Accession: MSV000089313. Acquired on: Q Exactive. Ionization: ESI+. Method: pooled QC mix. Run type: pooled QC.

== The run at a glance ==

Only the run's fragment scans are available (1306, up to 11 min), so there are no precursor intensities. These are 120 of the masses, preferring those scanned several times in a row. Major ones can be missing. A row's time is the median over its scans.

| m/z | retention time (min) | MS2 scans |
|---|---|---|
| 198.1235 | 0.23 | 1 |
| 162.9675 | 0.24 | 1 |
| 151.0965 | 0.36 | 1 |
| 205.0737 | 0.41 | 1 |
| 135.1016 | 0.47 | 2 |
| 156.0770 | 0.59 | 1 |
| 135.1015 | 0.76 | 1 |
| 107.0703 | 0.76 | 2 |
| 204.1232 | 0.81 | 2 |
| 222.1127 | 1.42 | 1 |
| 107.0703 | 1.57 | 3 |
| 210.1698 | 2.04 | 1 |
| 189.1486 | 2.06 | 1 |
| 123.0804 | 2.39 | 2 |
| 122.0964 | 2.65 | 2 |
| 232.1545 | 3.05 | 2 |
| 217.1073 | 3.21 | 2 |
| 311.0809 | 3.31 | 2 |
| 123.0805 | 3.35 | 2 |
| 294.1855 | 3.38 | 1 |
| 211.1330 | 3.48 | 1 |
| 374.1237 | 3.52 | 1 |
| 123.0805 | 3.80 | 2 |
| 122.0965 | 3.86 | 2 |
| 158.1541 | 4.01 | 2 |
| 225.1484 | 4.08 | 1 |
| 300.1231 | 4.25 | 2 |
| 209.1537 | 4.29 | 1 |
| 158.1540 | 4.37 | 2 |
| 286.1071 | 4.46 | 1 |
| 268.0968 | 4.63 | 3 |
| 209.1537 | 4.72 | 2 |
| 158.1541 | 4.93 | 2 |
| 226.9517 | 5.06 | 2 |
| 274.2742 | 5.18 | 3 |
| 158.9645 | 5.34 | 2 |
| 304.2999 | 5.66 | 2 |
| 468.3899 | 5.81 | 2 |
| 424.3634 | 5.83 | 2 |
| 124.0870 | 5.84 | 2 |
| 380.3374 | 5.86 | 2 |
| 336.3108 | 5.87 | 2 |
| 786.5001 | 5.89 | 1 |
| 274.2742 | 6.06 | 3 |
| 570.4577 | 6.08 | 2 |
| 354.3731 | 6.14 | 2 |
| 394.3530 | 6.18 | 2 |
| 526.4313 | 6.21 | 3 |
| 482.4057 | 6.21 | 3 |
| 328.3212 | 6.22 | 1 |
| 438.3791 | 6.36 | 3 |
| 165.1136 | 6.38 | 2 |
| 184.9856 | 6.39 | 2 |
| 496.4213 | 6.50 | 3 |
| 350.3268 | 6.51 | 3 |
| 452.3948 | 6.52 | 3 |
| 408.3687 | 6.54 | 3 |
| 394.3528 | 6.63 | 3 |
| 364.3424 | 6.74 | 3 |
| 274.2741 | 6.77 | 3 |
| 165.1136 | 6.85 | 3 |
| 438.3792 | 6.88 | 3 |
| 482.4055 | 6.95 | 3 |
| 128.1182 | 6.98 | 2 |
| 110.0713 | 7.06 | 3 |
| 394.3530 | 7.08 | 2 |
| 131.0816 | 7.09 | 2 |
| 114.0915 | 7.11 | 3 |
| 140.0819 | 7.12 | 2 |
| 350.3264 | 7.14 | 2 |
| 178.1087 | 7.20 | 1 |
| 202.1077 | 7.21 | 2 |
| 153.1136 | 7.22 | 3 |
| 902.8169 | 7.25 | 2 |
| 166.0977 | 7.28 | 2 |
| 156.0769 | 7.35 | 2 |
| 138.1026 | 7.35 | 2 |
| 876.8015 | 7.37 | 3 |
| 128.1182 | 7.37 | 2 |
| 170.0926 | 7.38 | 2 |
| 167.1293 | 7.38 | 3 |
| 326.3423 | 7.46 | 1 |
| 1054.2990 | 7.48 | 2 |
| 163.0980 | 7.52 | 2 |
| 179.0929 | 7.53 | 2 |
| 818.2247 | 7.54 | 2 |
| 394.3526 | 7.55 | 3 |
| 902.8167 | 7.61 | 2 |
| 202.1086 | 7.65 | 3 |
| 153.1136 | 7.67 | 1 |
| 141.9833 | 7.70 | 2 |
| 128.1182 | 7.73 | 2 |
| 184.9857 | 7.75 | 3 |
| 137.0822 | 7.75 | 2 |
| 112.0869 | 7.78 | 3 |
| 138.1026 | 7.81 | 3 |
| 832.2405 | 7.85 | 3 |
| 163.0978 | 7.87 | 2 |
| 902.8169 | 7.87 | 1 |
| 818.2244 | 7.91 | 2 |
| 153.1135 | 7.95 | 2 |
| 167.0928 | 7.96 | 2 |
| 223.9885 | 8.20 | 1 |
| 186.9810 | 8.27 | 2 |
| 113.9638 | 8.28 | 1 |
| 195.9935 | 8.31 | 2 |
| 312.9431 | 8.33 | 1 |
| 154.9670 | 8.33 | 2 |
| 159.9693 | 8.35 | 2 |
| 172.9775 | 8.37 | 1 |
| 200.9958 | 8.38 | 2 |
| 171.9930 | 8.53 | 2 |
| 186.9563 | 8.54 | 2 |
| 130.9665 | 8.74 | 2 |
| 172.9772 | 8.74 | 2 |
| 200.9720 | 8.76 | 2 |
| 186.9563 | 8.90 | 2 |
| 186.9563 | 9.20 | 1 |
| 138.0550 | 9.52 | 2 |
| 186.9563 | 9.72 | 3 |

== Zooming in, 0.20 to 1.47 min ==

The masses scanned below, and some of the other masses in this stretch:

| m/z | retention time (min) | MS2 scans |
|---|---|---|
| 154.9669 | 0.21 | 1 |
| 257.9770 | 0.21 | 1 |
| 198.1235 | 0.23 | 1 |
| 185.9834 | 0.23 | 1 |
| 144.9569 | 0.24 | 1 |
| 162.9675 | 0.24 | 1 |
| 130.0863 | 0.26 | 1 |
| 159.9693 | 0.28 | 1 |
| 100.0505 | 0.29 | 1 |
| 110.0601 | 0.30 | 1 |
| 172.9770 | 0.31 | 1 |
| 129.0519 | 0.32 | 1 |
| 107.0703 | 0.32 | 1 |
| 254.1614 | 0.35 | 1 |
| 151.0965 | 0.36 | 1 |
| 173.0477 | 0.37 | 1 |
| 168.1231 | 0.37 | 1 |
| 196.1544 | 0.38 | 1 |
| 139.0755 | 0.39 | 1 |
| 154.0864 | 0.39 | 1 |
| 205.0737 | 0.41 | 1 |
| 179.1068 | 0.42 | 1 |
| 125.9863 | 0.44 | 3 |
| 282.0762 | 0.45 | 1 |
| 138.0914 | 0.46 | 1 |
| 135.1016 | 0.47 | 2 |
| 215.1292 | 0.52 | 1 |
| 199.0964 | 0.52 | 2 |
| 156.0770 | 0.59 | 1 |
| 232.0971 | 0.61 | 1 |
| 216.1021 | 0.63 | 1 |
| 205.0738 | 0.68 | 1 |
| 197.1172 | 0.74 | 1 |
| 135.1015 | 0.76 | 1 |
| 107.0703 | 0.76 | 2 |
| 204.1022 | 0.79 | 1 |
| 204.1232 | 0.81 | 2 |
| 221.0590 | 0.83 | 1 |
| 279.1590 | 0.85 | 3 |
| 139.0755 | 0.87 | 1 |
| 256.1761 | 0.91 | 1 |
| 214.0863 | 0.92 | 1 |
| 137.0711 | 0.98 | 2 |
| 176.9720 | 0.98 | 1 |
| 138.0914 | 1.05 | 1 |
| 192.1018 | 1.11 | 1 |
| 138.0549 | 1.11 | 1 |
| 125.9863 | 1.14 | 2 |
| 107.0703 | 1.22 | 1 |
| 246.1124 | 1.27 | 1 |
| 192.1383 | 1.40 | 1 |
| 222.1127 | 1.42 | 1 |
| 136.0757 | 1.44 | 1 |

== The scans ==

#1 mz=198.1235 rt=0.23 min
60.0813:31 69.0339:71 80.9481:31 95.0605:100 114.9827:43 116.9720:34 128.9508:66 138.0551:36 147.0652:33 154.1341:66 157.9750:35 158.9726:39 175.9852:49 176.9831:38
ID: Composition C9H16N3O2+; not identified further. This scan alone may not settle the call.

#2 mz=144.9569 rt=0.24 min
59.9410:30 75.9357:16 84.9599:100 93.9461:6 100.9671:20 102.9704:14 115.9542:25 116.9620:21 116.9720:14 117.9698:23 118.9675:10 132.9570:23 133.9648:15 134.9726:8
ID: Likely inorganic or metal-containing ion.

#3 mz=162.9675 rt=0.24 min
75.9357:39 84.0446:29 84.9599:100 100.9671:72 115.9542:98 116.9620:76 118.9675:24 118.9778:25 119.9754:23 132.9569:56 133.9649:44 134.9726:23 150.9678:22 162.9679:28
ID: Likely inorganic or metal-containing ion.

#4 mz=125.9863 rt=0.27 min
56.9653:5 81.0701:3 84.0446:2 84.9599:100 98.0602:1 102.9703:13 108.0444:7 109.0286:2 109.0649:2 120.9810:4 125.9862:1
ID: Probably not a sample metabolite as such: calcium adduct ion, CaC3H4NO2+.

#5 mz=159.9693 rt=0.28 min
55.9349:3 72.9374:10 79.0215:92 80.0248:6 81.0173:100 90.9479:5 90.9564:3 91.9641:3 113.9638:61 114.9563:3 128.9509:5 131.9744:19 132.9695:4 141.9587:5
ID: Likely inorganic or metal-containing ion.

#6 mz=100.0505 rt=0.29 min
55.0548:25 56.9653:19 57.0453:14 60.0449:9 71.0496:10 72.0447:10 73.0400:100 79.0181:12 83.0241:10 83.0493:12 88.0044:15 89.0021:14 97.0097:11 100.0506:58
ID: Ion C3H6N3O+, likely [M+H]+ of C3H5N3O; structure open.

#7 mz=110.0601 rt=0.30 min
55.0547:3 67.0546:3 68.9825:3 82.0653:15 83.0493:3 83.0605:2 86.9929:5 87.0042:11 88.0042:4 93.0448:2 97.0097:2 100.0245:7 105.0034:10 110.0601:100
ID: Best ion formula, uncertain: C6H8NO+. This scan alone may not settle the call.

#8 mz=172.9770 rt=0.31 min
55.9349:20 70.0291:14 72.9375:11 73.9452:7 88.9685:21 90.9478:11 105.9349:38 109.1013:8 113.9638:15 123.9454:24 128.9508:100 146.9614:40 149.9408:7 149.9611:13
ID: Likely inorganic or metal-containing ion.

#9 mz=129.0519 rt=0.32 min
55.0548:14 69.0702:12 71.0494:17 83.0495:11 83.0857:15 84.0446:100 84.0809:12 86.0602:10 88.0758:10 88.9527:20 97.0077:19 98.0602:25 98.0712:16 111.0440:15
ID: Fragments with one fitting formula: 84.0446 C4H6NO+. No confident formula. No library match.

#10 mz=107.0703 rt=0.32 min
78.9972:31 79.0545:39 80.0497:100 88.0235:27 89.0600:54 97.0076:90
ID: Ion C4H11O3+, likely [M+H]+ of C4H10O3; structure open. Much of the strong signal is not assigned to this ion.

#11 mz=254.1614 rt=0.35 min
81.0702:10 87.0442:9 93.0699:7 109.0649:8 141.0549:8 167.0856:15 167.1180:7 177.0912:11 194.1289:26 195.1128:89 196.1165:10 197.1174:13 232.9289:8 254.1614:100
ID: Ion C11H20N5O2+, likely [M+H]+ of C11H19N5O2; structure open.
Candidates for C11H19N5O2 [M+H]+, with the chance of each:
Verpacamide A, NC(N)=NCCCC1NC(=O)C2CCCN2C1=O: 44%
other: 56%
Fragment ions:
81.0702 = C6H9+ (C5H11N5O2 lost)
87.0442 = C4H7O2+ (C7H13N5 lost)
93.0699 = C7H9+ (C4H11N5O2 lost)
109.0649 = C7H9O+ (C4H11N5O lost)
167.1180 = C9H15N2O+ (C2H5N3O lost)
194.1289 = C10H16N3O+ (CH4N2O lost)
195.1128 = C10H15N2O2+ (CH5N3 lost)
254.1614 = precursor

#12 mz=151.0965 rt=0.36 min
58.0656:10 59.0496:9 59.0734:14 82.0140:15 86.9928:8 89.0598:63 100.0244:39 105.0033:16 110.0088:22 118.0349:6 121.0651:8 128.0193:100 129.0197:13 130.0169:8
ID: Ion C6H15O4+, likely [M+H]+ of C6H14O4; structure open. Much of the strong signal is not assigned to this ion.

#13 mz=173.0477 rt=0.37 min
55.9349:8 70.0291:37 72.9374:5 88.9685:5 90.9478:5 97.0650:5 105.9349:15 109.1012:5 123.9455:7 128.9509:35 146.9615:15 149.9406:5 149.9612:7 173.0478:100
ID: Fragments with one fitting formula: 97.0650 C6H9O+, 70.0291 C3H4NO+. No confident formula. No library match.

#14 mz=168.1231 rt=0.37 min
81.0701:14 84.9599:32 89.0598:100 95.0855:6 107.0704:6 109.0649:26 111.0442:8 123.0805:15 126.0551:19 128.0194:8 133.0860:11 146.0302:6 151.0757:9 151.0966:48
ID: Elutes with scan 12, and the two masses fit one molecule, C6H14O4, as [M+H]+ there and [M+NH4]+ here. [M+NH4]+ of C6H14O4, probably Triethylene glycol, OCCOCCOCCO. Class: Organooxygen compounds.
Candidates for C6H14O4 [M+NH4]+, with the chance of each:
Triethylene glycol, OCCOCCOCCO: 77%
other: 23%
Fragment ions:
89.0598 = C4H9O2+ (piece *CCOCCO)
107.0704 = C4H11O3+ (piece *OCCOCCO)
133.0860 = C6H13O3+ (H2O + NH3 lost)
151.0966 = C6H15O4+ (NH3 lost)

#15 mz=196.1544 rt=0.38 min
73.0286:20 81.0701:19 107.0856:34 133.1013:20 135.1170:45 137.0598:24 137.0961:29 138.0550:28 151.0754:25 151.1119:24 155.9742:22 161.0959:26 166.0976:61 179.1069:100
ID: Best ion formula, uncertain: C8H22NO4+. This spectrum alone may not be enough to confirm it. Much of the strong signal is not assigned to this ion.

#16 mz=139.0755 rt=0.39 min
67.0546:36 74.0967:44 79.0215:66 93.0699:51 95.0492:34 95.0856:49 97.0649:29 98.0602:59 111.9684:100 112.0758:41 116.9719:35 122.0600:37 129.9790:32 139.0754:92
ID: Composition C8H11O2+; not identified further. This scan alone may not settle the call.

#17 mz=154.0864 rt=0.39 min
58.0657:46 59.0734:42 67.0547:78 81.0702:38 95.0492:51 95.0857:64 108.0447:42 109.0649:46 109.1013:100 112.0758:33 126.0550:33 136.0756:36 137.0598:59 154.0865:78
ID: Composition C8H12NO2+; not identified further.
Fragment ions:
58.0657 = C3H8N+ (C5H4O2 lost)
67.0547 = C5H7+ (C3H5NO2 lost)
81.0702 = C6H9+ (C2H3NO2 lost)
95.0492 = C6H7O+ (C2H5NO lost)
95.0857 = C7H11+ (CHNO2 lost)
108.0447 = C6H6NO+ (C2H6O lost)
109.0649 = C7H9O+ (CH3NO lost)
112.0758 = C6H10NO+ (C2H2O lost)
126.0550 = C6H8NO2+ (C2H4 lost)
136.0756 = C8H10NO+ (H2O lost)
137.0598 = C8H9O2+ (NH3 lost)
154.0865 = precursor

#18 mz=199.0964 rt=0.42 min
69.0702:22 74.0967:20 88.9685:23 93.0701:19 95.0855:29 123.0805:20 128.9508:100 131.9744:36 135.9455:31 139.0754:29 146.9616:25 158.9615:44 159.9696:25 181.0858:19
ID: Best ion formula, uncertain: C10H15O4+. Another ion of the same compound would help confirm this. Much of the strong signal is not assigned to this ion.

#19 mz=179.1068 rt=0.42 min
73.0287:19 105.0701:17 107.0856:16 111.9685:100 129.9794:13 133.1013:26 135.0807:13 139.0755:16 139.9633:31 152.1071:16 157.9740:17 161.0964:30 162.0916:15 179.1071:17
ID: Ion C11H15O2+, likely [M+H]+ of C11H14O2; structure open.

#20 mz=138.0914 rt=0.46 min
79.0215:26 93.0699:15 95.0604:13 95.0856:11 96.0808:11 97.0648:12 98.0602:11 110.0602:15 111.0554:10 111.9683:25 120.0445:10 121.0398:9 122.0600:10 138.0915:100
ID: Composition C8H12NO+; not identified further.
Fragment ions:
93.0699 = C7H9+ (CH3NO lost)
95.0856 = C7H11+ (HNCO lost)
96.0808 = C6H10N+ (C2H2O lost)
97.0648 = C6H9O+ (C2H3N lost)
98.0602 = C5H8NO+ (C3H4 lost)
110.0602 = C6H8NO+ (C2H4 lost)
122.0600 = C7H8NO+ (CH4 lost)
138.0915 = precursor

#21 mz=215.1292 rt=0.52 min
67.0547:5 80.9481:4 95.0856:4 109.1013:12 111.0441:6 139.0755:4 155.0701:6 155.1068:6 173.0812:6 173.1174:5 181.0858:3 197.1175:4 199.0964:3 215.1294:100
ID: Losses from the precursor: H2O to 197.1175, C3H6 to 173.0812. Fragments with one fitting formula: 173.1174 C9H17O3+, 173.0812 C8H13O4+, 155.1068 C9H15O2+, 155.0701 C8H11O3+, 139.0755 C8H11O2+, 111.0441 C6H7O2+, 109.1013 C8H13+, 95.0856 C7H11+, 67.0547 C5H7+. No confident formula. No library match.

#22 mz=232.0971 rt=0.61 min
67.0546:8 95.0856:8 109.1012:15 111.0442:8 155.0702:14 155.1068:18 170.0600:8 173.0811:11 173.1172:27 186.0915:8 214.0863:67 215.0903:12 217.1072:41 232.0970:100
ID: Best ion formula, uncertain: C13H14NO3+.

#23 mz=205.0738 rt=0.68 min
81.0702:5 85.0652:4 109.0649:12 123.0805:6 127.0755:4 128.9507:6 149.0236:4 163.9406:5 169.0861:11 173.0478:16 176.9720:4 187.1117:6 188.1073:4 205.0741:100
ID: Losses from the precursor: CH4O to 173.0478. Fragments with one fitting formula: 127.0755 C7H11O2+, 123.0805 C8H11O+, 109.0649 C7H9O+, 85.0652 C5H9O+, 81.0702 C6H9+. No confident formula. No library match.

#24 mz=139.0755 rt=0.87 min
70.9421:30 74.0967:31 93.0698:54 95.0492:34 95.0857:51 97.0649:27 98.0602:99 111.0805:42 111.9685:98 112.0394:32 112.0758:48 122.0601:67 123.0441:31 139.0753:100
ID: Best ion formula, uncertain: C8H11O2+.

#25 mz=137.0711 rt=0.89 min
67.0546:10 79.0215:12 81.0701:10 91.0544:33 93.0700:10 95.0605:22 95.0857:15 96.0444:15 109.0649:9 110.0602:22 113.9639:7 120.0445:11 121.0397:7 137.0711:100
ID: Composition C7H9N2O+; not identified further.

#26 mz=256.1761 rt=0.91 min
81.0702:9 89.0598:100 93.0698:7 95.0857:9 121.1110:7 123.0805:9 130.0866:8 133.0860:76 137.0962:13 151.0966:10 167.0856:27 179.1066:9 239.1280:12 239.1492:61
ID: [M+NH4]+ of C10H22O6, probably pentaethylene glycol, OCCOCCOCCOCCOCCO.
Candidates for C10H22O6 [M+NH4]+, with the chance of each:
pentaethylene glycol, OCCOCCOCCOCCOCCO: 86%
other: 14%
Fragment ions:
81.0702 = C6H9+
89.0598 = C4H9O2+ (piece *CCOCCO)
93.0698 = C7H9+
95.0857 = C7H11+
123.0805 = C8H11O+
133.0860 = C6H13O3+ (piece *CCOCCOCCO)
137.0962 = C9H13O+
151.0966 = C6H15O4+ (piece *OCCOCCOCCO)
239.1492 = C10H23O6+ (NH3 lost)

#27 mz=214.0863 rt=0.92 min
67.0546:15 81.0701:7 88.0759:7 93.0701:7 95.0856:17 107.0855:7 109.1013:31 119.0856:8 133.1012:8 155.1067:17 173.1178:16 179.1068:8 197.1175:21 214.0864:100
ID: Best ion formula, uncertain: C13H12NO2+. This scan alone may not settle the call.

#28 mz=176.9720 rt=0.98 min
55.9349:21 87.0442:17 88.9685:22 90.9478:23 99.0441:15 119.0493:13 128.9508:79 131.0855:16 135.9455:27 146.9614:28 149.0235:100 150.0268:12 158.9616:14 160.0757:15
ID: Losses from the precursor: H2O to 158.9616, CH2O to 146.9614. No confident formula. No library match.

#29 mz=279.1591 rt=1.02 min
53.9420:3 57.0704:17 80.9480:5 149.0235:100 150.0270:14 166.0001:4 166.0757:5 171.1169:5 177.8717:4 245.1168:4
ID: Ion C16H23O4+, likely [M+H]+ of C16H22O4; structure open.
Fragment ions:
57.0704 = C4H9+
149.0235 = C8H5O3+ (C8H18O lost)
171.1169 = C13H15+ (C3H8O4 lost)
245.1168 = C15H17O3+

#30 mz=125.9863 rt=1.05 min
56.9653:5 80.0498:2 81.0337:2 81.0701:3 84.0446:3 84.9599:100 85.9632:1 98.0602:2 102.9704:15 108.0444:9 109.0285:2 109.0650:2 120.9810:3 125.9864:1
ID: Probably not a sample metabolite as such: calcium adduct ion, CaC3H4NO2+.

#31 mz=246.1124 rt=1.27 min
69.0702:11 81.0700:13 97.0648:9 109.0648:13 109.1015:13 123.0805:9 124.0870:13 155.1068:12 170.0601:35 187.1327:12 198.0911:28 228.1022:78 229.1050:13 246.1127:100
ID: Composition C14H16NO3+; not identified further.
Fragment ions:
69.0702 = C5H9+ (C9H7NO3 lost)
81.0700 = C6H9+ (C8H7NO3 lost)
97.0648 = C6H9O+ (C8H7NO2 lost)
109.0648 = C7H9O+ (C7H7NO2 lost)
109.1015 = C8H13+ (C6H3NO3 lost)
123.0805 = C8H11O+ (C6H5NO2 lost)
170.0601 = C11H8NO+ (C3H8O2 lost)
198.0911 = C13H12NO+ (CH4O2 lost)
228.1022 = C14H14NO2+ (H2O lost)
246.1127 = precursor

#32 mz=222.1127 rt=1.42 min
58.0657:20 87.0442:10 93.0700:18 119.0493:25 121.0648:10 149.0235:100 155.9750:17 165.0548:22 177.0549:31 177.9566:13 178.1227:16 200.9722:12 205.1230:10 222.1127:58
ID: Composition C12H16NO3+; not identified further.
Candidates for C12H16NO3 [M]+, with the chance of each:
C[N+](C)(C)CC(=O)c1ccc(C(=O)O)cc1 (in silico): 10%
[2-(1,3-benzodioxol-5-yl)-2-oxoethyl]-trimethylazanium, C[N+](C)(C)CC(=O)c1ccc2c(c1)OCO2: 3%
other: 87%
Fragment ions:
58.0657 = C3H8N+ (C9H8O3 lost)
87.0442 = C4H7O2+ (C8H9NO lost)
93.0700 = C7H9+ (C5H7NO3 lost)
119.0493 = C8H7O+ (C4H9NO2 lost)
121.0648 = C8H9O+ (C4H7NO2 lost)
149.0235 = C8H5O3+ (C4H11N lost)
165.0548 = C9H9O3+ (C3H7N lost)
177.0549 = C10H9O3+ (C2H7N lost)
178.1227 = C11H16NO+ (CO2 lost)
222.1127 = precursor

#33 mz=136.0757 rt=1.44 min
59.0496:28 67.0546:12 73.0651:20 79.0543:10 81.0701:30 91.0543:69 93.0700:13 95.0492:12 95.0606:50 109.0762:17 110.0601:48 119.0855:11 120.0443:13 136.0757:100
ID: Composition C8H10NO+; not identified further.
Fragment ions:
59.0496 = C3H7O+ (C5H3N lost)
67.0546 = C5H7+ (C3H3NO lost)
79.0543 = C6H7+ (C2H3NO lost)
81.0701 = C6H9+ (C2HNO lost)
91.0543 = C7H7+ (CH3NO lost)
93.0700 = C7H9+ (HNCO lost)
95.0492 = C6H7O+ (C2H3N lost)
110.0601 = C6H8NO+ (C2H2 lost)
120.0443 = C7H6NO+ (CH4 lost)
136.0757 = precursor

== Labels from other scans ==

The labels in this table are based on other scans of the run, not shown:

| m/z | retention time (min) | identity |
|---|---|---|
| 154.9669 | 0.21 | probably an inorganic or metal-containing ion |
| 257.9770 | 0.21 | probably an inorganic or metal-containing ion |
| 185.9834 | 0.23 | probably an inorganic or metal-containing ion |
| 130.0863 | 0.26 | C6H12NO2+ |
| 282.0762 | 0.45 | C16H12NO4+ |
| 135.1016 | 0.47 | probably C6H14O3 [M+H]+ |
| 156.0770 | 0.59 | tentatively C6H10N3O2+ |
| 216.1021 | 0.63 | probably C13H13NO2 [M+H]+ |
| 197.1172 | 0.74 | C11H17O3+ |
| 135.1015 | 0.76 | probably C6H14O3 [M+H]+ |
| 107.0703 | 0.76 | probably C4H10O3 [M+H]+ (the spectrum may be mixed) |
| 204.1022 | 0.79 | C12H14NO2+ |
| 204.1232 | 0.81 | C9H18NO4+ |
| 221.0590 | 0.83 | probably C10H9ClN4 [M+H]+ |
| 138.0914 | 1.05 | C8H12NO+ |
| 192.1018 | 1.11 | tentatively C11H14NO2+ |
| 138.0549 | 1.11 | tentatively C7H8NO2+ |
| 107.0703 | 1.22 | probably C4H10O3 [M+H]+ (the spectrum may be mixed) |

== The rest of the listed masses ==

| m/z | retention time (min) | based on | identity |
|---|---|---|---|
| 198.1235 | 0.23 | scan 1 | probably C9H16N3O2+ |
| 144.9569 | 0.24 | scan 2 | probably an inorganic or metal-containing ion |
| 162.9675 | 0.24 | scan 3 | probably an inorganic or metal-containing ion |
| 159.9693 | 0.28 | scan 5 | probably an inorganic or metal-containing ion |
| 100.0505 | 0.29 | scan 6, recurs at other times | probably C3H5N3O [M+H]+ (perhaps background, or a peak's tail) |
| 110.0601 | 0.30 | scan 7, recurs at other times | tentatively C6H8NO+ (perhaps background, or a peak's tail) |
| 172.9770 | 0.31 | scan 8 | probably an inorganic or metal-containing ion |
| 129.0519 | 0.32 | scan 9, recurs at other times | unassigned (perhaps background, or a peak's tail) |
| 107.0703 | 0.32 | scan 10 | probably C4H10O3 [M+H]+ (the spectrum may be mixed) |
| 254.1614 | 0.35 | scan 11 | probably C11H19N5O2 [M+H]+ |
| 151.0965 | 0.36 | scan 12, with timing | probably [M+H]+ of the molecule that gives 168.1231 (likely Triethylene glycol), usually a lab contaminant |
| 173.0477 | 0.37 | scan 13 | unassigned |
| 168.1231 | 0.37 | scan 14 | likely Triethylene glycol, C6H14O4 [M+NH4]+, usually a lab contaminant |
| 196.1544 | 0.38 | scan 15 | tentatively C8H22NO4+ (the spectrum may be mixed) |
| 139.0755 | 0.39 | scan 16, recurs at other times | probably C8H11O2+ (perhaps background, or a peak's tail) |
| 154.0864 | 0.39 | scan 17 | C8H12NO2+ |
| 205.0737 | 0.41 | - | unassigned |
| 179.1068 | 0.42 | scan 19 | probably C11H14O2 [M+H]+ |
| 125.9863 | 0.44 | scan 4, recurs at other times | probably a calcium adduct ion (perhaps background, or a peak's tail) |
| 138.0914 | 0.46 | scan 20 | C8H12NO+ |
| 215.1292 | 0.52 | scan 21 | unassigned |
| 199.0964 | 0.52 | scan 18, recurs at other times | tentatively C10H15O4+ (the spectrum may be mixed) (perhaps background, or a peak's tail) |
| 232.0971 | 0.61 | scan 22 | tentatively C13H14NO3+ |
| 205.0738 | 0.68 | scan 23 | unassigned |
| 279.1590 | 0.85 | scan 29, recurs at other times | probably C16H22O4 [M+H]+ (perhaps background, or a peak's tail) |
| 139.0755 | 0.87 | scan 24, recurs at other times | tentatively C8H11O2+ (perhaps background, or a peak's tail) |
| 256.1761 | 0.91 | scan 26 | likely pentaethylene glycol, C10H22O6 [M+NH4]+, usually a lab contaminant |
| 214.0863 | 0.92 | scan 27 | tentatively C13H12NO2+ |
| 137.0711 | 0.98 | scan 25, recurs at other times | probably C7H9N2O+ (perhaps background, or a peak's tail) |
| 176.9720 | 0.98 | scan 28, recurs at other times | unassigned (perhaps background, or a peak's tail) |
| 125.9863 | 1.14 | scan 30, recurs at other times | probably a calcium adduct ion (perhaps background, or a peak's tail) |
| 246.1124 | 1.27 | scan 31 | C14H16NO3+ |
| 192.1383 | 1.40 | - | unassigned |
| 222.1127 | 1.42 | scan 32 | C12H16NO3+ |
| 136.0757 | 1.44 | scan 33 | C8H10NO+ |

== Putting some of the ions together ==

- At 0.37 min, 2 masses probably come from one molecule, likely Triethylene glycol (C6H14O4), usually a lab contaminant: 168.1231 [M+NH4]+ and 151.0965 [M+H]+.